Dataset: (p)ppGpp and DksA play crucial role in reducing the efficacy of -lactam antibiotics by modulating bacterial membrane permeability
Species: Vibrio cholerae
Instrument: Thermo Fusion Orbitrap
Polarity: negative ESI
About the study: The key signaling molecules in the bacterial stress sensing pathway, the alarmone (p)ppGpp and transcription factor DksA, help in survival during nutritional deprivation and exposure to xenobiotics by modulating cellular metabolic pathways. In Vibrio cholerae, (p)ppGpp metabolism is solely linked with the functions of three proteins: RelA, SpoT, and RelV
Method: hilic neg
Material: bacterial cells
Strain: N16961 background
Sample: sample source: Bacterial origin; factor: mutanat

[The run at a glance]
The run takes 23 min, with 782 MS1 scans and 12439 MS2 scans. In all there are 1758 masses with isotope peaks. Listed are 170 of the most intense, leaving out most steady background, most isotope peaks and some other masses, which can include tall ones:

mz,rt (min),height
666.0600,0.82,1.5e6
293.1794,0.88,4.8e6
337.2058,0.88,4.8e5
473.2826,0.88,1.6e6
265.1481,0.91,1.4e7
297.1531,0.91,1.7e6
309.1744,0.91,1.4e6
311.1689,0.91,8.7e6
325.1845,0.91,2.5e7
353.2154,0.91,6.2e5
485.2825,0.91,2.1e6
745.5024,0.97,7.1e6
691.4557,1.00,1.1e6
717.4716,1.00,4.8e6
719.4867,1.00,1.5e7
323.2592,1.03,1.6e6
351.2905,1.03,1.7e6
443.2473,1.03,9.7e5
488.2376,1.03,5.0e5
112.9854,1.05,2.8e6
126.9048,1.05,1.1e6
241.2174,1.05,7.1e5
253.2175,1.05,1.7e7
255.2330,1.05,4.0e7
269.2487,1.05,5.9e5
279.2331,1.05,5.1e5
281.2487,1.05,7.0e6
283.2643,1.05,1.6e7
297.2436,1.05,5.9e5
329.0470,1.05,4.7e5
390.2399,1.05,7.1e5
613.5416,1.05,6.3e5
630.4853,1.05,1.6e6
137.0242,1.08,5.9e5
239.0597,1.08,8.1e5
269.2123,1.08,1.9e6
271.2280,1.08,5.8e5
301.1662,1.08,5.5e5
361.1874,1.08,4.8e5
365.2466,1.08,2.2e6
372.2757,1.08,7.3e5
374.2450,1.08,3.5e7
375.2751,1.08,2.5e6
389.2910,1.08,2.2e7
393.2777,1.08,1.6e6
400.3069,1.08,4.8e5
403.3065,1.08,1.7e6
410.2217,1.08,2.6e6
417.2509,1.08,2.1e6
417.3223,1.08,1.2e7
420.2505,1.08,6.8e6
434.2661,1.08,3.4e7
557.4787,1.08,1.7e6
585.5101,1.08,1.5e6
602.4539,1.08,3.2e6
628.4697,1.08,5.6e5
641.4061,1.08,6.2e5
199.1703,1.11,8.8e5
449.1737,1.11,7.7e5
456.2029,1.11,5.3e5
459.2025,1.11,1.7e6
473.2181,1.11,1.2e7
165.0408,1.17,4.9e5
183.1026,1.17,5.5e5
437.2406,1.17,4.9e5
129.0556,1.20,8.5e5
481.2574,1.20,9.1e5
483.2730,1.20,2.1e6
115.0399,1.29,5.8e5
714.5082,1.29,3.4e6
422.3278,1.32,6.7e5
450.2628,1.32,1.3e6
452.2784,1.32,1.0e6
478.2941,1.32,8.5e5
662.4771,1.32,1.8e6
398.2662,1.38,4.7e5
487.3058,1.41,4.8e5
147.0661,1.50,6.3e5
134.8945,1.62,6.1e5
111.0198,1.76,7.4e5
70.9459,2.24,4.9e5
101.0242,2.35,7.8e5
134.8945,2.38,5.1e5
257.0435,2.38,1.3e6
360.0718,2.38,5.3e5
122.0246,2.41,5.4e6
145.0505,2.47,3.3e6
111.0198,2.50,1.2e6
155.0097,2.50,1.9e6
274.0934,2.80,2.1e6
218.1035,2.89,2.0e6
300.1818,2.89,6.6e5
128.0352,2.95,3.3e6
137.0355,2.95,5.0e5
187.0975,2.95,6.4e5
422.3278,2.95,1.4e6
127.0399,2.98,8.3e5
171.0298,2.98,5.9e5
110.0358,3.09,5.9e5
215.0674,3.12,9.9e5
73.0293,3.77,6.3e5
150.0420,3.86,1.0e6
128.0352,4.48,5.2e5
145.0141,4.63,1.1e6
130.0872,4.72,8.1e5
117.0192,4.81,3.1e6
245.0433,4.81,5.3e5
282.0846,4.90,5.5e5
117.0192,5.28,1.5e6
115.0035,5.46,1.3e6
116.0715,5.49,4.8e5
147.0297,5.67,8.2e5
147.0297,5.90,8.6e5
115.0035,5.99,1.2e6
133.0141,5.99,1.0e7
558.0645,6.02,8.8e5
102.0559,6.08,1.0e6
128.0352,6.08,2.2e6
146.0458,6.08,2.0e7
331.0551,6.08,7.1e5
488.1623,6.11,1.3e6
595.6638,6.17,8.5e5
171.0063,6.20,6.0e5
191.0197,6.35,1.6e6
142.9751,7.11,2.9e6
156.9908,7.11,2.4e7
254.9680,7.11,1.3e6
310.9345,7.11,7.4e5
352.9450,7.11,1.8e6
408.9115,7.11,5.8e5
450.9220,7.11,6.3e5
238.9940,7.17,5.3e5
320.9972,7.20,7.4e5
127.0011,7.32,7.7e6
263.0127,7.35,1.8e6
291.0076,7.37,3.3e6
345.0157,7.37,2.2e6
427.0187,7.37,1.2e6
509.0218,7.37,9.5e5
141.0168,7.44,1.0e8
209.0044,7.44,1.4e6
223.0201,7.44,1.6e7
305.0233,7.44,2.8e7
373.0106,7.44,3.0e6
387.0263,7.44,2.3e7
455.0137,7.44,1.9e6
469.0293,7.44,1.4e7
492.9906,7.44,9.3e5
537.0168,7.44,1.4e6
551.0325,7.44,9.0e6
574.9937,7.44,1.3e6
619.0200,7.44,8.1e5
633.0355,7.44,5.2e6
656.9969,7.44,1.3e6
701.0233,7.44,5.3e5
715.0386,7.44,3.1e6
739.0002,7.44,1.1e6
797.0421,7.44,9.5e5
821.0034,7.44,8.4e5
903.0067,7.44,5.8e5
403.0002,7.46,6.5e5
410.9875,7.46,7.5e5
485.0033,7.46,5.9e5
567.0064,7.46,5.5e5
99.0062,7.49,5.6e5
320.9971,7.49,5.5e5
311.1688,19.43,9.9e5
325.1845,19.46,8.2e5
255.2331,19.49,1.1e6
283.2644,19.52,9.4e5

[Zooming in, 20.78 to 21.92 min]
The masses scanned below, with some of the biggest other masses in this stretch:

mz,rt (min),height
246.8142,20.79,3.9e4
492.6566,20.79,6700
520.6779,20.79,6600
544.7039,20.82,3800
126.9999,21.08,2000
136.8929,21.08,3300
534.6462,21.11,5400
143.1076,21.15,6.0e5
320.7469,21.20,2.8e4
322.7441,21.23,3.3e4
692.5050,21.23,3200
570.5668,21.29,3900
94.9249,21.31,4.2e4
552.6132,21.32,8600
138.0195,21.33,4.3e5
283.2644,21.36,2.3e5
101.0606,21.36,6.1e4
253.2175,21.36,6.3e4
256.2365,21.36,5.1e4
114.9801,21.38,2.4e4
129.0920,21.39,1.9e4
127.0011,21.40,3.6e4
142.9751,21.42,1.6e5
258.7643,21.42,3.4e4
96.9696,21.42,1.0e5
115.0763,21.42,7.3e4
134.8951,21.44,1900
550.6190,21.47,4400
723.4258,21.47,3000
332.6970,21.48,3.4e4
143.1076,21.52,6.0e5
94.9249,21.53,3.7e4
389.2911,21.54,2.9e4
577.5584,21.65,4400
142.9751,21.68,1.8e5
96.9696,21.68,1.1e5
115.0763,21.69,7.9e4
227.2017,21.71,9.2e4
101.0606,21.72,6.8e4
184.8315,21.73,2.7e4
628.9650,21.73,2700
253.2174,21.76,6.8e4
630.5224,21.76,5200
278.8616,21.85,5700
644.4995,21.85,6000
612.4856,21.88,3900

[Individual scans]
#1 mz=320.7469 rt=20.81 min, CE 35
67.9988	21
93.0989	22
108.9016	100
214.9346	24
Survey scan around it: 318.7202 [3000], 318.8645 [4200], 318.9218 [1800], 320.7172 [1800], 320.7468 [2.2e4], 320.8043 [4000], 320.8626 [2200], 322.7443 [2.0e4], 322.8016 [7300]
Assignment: Reads as inorganic or metal-containing ion. (p = 0.65)

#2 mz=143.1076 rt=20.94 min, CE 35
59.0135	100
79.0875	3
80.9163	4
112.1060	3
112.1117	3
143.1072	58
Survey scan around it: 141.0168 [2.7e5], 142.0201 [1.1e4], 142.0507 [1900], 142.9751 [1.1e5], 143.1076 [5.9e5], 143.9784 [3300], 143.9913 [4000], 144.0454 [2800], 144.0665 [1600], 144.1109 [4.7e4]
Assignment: Ion C8H15O2-, likely [M-H]- of C8H16O2; structure open. (p = 0.77).
Possible structures for C8H16O2 [M-H]- (probability):
  Hexyl acetate, CCCCCCOC(C)=O 25%
  something else 75%
Fragment ions:
  143.1072 precursor
  59.0135 C2H3O2- loss of C6H12

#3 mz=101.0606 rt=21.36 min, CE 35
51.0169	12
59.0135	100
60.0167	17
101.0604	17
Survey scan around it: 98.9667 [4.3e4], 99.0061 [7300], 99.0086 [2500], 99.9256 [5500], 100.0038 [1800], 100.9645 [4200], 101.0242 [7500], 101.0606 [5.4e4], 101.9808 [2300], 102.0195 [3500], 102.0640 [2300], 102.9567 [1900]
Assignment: Best ion formula, uncertain: C5H9O2-. (p = 0.85).
Fragment ions:
  101.0604 precursor
  59.0135 C2H3O2- loss of C3H6

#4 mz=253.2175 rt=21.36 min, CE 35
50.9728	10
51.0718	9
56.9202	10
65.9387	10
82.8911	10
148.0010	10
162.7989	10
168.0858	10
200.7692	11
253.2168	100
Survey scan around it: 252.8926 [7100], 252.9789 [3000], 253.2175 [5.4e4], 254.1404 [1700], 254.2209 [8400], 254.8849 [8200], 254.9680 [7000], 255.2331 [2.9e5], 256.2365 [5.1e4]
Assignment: Best ion formula, uncertain: C16H29O2-.

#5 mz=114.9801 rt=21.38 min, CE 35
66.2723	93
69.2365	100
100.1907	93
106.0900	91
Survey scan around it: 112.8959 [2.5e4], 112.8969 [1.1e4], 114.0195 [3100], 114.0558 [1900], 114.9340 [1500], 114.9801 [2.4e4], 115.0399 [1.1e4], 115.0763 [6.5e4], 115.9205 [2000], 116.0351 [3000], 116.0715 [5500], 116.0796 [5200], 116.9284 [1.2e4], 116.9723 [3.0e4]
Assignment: Best ion formula, uncertain: CH4ClO4-. This ion alone may not settle the call. Much of the strong signal is not assigned to this ion. The spectrum may be mixed.

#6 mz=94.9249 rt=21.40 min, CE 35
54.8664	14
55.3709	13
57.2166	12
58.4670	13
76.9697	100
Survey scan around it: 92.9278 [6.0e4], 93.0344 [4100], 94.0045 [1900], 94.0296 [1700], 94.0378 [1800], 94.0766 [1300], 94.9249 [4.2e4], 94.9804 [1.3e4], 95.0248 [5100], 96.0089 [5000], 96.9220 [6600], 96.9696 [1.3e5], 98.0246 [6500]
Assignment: Reads as inorganic or metal-containing ion. A better scan would help confirm this. (p = 0.78)

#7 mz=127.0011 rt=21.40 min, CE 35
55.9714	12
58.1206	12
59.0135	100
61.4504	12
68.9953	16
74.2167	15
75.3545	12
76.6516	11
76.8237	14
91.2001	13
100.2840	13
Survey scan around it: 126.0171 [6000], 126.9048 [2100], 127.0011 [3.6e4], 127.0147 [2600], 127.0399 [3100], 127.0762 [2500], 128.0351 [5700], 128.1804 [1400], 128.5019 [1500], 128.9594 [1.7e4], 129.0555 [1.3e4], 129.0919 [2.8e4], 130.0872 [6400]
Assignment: Best ion formula, uncertain: C3H2F3O2-. Much of the strong signal is not assigned to this ion.

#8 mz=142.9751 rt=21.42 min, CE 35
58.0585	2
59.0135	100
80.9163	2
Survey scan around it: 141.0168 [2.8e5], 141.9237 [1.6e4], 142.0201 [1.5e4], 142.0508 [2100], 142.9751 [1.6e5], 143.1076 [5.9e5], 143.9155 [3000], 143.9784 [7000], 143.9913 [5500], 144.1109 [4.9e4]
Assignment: Best ion formula, uncertain: C2H4ClO5-. This ion alone may not settle the call. (p = 0.82) The spectrum may be mixed.

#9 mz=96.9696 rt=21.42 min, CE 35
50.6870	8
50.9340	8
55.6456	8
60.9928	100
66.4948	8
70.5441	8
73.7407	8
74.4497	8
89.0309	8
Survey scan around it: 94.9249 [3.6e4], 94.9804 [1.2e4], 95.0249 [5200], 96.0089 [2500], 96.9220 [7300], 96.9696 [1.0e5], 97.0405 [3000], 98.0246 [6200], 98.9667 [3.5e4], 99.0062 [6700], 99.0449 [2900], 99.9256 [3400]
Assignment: Best ion formula, uncertain: CH2ClO3-. A better scan would help confirm this. (p = 0.88).
Possible structures (probability):
  Carbonic acid, O=C(O)O as [M+Cl]- 20%
  chloromethanetriol, OC(O)(O)Cl as [M-H]- 8%
  something else 72%
Fragment ions:
  60.9928 CHO3- loss of HCl

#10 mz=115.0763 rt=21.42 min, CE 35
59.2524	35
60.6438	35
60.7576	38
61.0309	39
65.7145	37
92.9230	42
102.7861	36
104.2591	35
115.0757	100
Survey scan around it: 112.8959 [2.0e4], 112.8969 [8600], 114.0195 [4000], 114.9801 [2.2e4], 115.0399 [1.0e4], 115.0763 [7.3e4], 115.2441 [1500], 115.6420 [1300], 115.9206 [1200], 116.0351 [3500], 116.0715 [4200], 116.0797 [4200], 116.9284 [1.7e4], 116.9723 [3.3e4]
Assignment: Best ion formula, uncertain: C6H11O2-. A better scan would help confirm this. Much of the strong signal is not assigned to this ion.

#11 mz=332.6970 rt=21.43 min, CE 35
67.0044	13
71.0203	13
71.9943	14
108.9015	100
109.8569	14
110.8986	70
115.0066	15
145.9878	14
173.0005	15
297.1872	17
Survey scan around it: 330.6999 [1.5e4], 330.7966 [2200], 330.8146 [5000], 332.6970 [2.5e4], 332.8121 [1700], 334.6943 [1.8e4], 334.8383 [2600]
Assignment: Reads as inorganic or metal-containing ion. A better scan would help confirm this. (p = 0.78)

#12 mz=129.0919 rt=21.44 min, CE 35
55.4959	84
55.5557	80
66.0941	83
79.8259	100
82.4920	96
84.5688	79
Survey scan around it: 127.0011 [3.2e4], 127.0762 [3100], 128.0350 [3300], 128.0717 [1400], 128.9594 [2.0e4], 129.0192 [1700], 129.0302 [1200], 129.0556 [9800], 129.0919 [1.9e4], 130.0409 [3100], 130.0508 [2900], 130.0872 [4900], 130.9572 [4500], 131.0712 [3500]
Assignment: Best ion formula, uncertain: C7H13O2-. A better scan would help confirm this. Much of the strong signal is not assigned to this ion. The spectrum may be mixed.

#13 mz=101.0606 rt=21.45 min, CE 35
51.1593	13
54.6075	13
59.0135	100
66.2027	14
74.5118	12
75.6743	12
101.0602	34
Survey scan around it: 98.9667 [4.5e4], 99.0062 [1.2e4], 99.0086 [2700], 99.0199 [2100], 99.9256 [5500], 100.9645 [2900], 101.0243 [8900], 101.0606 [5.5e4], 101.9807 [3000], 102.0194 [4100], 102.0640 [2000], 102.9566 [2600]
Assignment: Ion C5H9O2-, likely [M-H]- of C5H10O2; structure open. A better scan would help confirm this. (p = 0.74).
Fragment ions:
  101.0602 precursor
  59.0135 C2H3O2- loss of C3H6

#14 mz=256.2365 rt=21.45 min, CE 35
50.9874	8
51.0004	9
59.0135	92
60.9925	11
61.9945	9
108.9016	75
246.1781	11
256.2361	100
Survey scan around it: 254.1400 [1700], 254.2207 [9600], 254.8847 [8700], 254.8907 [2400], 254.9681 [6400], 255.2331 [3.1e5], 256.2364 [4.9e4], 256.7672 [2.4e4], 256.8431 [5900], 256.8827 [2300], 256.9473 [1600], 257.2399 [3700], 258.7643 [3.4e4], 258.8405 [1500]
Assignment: Ion formula C16H31O2-; adduct and structure open. The selected precursor is its M+1 isotope peak.

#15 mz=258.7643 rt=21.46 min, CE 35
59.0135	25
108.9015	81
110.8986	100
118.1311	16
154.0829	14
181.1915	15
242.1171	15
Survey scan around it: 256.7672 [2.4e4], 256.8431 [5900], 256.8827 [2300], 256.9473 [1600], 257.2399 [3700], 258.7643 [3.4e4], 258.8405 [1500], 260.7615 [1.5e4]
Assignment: Reads as inorganic or metal-containing ion. A better scan would help confirm this. (p = 0.78)

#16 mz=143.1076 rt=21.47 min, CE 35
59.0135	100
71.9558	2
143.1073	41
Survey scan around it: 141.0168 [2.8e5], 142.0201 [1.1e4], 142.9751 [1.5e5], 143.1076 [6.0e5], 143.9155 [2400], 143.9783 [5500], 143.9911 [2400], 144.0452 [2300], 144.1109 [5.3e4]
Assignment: Ion C8H15O2-, likely [M-H]- of C8H16O2; structure open. A better scan would help confirm this. (p = 0.84).
Possible structures for C8H16O2 [M-H]- (probability):
  Hexyl acetate, CCCCCCOC(C)=O 22%
  something else 78%
Fragment ions:
  143.1073 precursor
  59.0135 C2H3O2- loss of C6H12

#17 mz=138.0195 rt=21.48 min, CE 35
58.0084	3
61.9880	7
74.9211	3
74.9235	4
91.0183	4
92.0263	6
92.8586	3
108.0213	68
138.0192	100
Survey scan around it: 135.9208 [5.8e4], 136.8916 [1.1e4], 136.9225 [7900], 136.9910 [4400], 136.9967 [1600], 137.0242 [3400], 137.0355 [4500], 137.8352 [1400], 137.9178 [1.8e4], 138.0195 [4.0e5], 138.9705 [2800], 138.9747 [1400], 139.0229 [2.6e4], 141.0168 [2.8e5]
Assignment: Ion C6H4NO3-, likely [M-H]- of C6H5NO3; structure open.

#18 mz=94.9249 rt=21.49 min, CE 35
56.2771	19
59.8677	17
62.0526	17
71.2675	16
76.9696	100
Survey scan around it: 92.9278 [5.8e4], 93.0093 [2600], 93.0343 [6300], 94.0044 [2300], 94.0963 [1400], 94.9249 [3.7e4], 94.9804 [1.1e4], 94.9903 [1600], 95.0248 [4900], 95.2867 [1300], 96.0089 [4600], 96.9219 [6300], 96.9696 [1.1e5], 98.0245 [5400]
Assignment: Reads as inorganic or metal-containing ion. A better scan would help confirm this. (p = 0.78)

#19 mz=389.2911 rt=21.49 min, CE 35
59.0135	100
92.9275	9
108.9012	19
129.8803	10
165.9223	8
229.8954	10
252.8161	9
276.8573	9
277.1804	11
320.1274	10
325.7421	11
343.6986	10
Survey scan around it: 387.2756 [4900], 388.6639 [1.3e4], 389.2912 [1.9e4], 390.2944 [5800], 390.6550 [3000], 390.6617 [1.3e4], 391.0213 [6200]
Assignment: Best ion formula, uncertain: C21H41O6-. A better scan would help confirm this. (p = 0.88).
Fragment ions:
  59.0135 C2H3O2-

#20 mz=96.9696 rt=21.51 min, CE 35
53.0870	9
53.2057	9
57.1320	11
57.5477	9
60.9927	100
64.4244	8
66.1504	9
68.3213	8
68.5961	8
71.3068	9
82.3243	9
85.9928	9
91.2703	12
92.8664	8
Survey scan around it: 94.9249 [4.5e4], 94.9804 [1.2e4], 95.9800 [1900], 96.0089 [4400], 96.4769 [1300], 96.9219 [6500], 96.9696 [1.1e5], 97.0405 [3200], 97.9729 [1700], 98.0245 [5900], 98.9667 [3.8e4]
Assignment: Best ion formula, uncertain: CH2ClO3-. A better scan would help confirm this. (p = 0.88).
Possible structures (probability):
  Carbonic acid, O=C(O)O as [M+Cl]- 20%
  chloromethanetriol, OC(O)(O)Cl as [M-H]- 5%
  something else 75%
Fragment ions:
  60.9927 CHO3- loss of HCl

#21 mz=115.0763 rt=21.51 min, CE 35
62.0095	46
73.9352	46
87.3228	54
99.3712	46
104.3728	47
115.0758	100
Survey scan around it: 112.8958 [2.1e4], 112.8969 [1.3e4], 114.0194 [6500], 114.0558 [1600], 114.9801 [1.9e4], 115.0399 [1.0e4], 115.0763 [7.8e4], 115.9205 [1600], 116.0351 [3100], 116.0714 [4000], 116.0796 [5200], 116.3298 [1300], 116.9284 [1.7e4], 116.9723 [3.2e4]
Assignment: Best ion formula, uncertain: C6H11O2-. A better scan would help confirm this. Much of the strong signal is not assigned to this ion.

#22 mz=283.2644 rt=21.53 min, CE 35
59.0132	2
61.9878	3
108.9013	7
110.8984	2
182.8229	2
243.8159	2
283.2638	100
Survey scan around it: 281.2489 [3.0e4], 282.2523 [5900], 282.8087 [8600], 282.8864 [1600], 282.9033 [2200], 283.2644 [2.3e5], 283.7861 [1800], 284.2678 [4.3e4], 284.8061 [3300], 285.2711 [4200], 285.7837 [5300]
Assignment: Best ion formula, uncertain: C18H35O2-.

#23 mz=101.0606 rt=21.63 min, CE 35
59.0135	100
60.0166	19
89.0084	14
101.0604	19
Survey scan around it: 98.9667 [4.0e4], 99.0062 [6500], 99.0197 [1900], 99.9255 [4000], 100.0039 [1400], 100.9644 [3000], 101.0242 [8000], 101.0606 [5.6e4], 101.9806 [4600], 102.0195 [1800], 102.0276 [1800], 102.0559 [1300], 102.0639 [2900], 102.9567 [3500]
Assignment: Best ion formula, uncertain: C5H9O2-. (p = 0.63).
Fragment ions:
  101.0604 precursor
  59.0135 C2H3O2- loss of C3H6

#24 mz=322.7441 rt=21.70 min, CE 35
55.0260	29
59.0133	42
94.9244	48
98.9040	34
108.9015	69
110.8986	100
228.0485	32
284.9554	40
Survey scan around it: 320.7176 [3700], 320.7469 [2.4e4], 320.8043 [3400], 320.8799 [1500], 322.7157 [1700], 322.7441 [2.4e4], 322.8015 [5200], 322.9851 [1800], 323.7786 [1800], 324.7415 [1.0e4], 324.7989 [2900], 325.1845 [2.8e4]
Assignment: Reads as inorganic or metal-containing ion. (p = 0.65)

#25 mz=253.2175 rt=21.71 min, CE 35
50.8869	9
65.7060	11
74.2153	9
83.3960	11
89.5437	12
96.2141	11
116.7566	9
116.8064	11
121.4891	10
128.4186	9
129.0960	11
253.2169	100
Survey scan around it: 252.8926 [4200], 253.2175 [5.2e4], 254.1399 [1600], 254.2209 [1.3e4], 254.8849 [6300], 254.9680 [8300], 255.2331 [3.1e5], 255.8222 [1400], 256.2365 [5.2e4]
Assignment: Best ion formula, uncertain: C16H29O2-. A better scan would help confirm this.

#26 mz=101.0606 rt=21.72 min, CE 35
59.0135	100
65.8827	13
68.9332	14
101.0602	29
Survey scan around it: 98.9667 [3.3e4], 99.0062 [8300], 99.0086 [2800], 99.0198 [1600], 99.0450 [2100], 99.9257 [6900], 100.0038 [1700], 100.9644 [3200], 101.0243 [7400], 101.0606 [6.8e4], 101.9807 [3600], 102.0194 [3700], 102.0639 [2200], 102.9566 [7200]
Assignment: Best ion formula, uncertain: C5H9O2-. (p = 0.62).
Fragment ions:
  101.0602 precursor
  59.0135 C2H3O2- loss of C3H6

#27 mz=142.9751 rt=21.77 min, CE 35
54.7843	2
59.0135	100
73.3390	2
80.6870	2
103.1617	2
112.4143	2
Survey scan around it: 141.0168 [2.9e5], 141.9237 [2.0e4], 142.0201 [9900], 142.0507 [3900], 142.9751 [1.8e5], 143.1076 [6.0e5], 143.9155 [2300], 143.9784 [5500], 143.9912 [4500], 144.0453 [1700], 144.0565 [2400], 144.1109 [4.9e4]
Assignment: Best ion formula, uncertain: C2H4ClO5-. This ion alone may not settle the call. (p = 0.83) The spectrum may be mixed.

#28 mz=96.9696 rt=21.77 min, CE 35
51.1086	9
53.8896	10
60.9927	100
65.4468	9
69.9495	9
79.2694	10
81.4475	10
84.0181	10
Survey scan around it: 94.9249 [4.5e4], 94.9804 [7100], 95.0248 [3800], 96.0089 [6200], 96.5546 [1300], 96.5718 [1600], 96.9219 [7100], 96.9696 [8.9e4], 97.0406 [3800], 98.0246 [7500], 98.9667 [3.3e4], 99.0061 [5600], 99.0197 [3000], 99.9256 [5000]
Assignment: Best ion formula, uncertain: CH2ClO3-. A better scan would help confirm this. (p = 0.88).
Possible structures (probability):
  Carbonic acid, O=C(O)O as [M+Cl]- 20%
  chloromethanetriol, OC(O)(O)Cl as [M-H]- 5%
  something else 75%
Fragment ions:
  60.9927 CHO3- loss of HCl

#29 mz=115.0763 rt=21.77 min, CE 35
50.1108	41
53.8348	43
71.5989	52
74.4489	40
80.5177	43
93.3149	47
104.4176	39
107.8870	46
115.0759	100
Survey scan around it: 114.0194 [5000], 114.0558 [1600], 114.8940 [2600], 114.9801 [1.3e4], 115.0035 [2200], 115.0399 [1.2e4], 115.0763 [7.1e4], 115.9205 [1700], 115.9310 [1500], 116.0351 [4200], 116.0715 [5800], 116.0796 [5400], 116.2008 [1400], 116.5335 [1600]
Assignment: Best ion formula, uncertain: C6H11O2-. A better scan would help confirm this. Much of the strong signal is not assigned to this ion.

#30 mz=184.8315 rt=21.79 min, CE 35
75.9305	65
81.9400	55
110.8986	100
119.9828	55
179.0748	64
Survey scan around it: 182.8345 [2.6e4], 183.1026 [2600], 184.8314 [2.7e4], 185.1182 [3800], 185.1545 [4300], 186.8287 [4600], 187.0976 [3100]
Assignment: Reads as inorganic or metal-containing ion. (p = 0.65)

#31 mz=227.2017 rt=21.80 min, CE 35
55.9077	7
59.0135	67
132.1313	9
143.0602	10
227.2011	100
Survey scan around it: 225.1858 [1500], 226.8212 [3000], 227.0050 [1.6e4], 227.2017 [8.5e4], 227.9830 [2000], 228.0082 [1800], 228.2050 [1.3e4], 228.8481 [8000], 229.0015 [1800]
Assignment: Ion C14H27O2-, likely [M-H]- of C14H28O2; structure open. (p = 0.77).
Possible structures for C14H28O2 [M-H]- (probability):
  Dodecyl acetate, CCCCCCCCCCCCOC(C)=O 25%
  dodecan-6-yl acetate, CCCCCCC(CCCCC)OC(C)=O 4%
  10-methylundecyl acetate, CC(=O)OCCCCCCCCCC(C)C 3%
  something else 68%
Fragment ions:
  227.2011 precursor
  59.0135 C2H3O2-

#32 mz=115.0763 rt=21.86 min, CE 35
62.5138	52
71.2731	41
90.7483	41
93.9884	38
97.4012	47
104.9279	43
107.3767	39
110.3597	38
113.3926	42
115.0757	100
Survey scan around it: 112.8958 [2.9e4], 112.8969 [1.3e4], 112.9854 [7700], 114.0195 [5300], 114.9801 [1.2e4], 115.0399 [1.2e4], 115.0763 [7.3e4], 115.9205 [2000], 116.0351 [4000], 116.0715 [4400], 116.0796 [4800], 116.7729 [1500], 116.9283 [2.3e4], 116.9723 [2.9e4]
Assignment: Best ion formula, uncertain: C6H11O2-. A better scan would help confirm this. Much of the strong signal is not assigned to this ion.

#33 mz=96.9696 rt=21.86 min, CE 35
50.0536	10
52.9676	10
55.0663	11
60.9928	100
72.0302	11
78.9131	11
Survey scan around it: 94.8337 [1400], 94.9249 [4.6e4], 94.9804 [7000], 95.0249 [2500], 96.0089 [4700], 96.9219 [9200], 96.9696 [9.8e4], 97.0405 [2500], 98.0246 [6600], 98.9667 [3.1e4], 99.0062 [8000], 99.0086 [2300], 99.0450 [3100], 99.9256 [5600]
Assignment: Best ion formula, uncertain: CH2ClO3-. A better scan would help confirm this. (p = 0.77).
Possible structures (probability):
  Carbonic acid, O=C(O)O as [M+Cl]- 20%
  chloromethanetriol, OC(O)(O)Cl as [M-H]- 6%
  something else 74%
Fragment ions:
  60.9928 CHO3- loss of HCl

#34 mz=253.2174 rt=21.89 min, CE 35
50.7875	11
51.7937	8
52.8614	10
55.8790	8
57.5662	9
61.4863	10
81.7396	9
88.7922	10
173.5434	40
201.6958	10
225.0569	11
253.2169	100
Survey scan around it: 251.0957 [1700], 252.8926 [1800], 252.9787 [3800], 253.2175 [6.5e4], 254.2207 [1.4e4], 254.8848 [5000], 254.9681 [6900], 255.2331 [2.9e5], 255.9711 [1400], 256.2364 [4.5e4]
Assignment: Best ion formula, uncertain: C16H29O2-. A better scan would help confirm this.

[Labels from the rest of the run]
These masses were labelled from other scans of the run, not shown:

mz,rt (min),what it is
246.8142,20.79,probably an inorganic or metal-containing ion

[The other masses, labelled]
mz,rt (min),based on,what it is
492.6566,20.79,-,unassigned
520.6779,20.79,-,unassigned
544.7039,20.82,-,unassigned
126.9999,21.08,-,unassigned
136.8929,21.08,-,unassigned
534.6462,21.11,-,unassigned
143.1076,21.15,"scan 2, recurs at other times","probably C8H16O2 [M-H]- (perhaps background, or a peak's tail)"
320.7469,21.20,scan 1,probably an inorganic or metal-containing ion
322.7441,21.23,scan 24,probably an inorganic or metal-containing ion
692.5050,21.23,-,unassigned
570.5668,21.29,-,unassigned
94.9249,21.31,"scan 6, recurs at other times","probably an inorganic or metal-containing ion (perhaps background, or a peak's tail)"
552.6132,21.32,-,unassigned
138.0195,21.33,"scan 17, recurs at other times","probably C6H5NO3 [M-H]- (perhaps background, or a peak's tail)"
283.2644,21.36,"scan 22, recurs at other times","tentatively C18H35O2- (perhaps background, or a peak's tail)"
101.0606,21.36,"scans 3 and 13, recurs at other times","probably C5H10O2 [M-H]- (perhaps background, or a peak's tail)"
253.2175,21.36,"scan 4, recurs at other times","tentatively C16H29O2- (perhaps background, or a peak's tail)"
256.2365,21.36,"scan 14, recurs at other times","perhaps an isotope peak of C16H31O2- (perhaps background, or a peak's tail)"
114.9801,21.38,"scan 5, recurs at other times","tentatively CH4ClO4- (the spectrum may be mixed) (perhaps background, or a peak's tail)"
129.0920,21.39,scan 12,tentatively C7H13O2- (the spectrum may be mixed)
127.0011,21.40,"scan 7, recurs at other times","tentatively C3H2F3O2- (the spectrum may be mixed) (perhaps background, or a peak's tail)"
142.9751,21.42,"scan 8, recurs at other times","tentatively C2H4ClO5- (the spectrum may be mixed) (perhaps background, or a peak's tail)"
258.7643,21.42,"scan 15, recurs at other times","probably an inorganic or metal-containing ion (perhaps background, or a peak's tail)"
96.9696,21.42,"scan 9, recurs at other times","tentatively CH2ClO3- (perhaps background, or a peak's tail)"
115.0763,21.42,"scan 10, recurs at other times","tentatively C6H11O2- (the spectrum may be mixed) (perhaps background, or a peak's tail)"
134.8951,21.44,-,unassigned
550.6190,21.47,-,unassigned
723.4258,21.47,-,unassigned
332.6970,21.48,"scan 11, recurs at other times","probably an inorganic or metal-containing ion (perhaps background, or a peak's tail)"
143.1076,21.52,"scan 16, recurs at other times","probably C8H16O2 [M-H]- (perhaps background, or a peak's tail)"
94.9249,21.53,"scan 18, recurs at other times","probably an inorganic or metal-containing ion (perhaps background, or a peak's tail)"
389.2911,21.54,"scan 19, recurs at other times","tentatively C21H41O6- (perhaps background, or a peak's tail)"
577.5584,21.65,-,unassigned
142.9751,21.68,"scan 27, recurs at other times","tentatively C2H4ClO5- (the spectrum may be mixed) (perhaps background, or a peak's tail)"
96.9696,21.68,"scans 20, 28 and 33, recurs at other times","tentatively CH2ClO3- (perhaps background, or a peak's tail)"
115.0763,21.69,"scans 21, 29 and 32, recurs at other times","tentatively C6H11O2- (the spectrum may be mixed) (perhaps background, or a peak's tail)"
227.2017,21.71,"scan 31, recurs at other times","probably C14H28O2 [M-H]- (perhaps background, or a peak's tail)"
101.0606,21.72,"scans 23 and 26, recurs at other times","tentatively C5H9O2- (perhaps background, or a peak's tail)"
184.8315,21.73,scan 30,probably an inorganic or metal-containing ion
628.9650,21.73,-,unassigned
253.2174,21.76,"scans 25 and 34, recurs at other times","tentatively C16H29O2- (perhaps background, or a peak's tail)"
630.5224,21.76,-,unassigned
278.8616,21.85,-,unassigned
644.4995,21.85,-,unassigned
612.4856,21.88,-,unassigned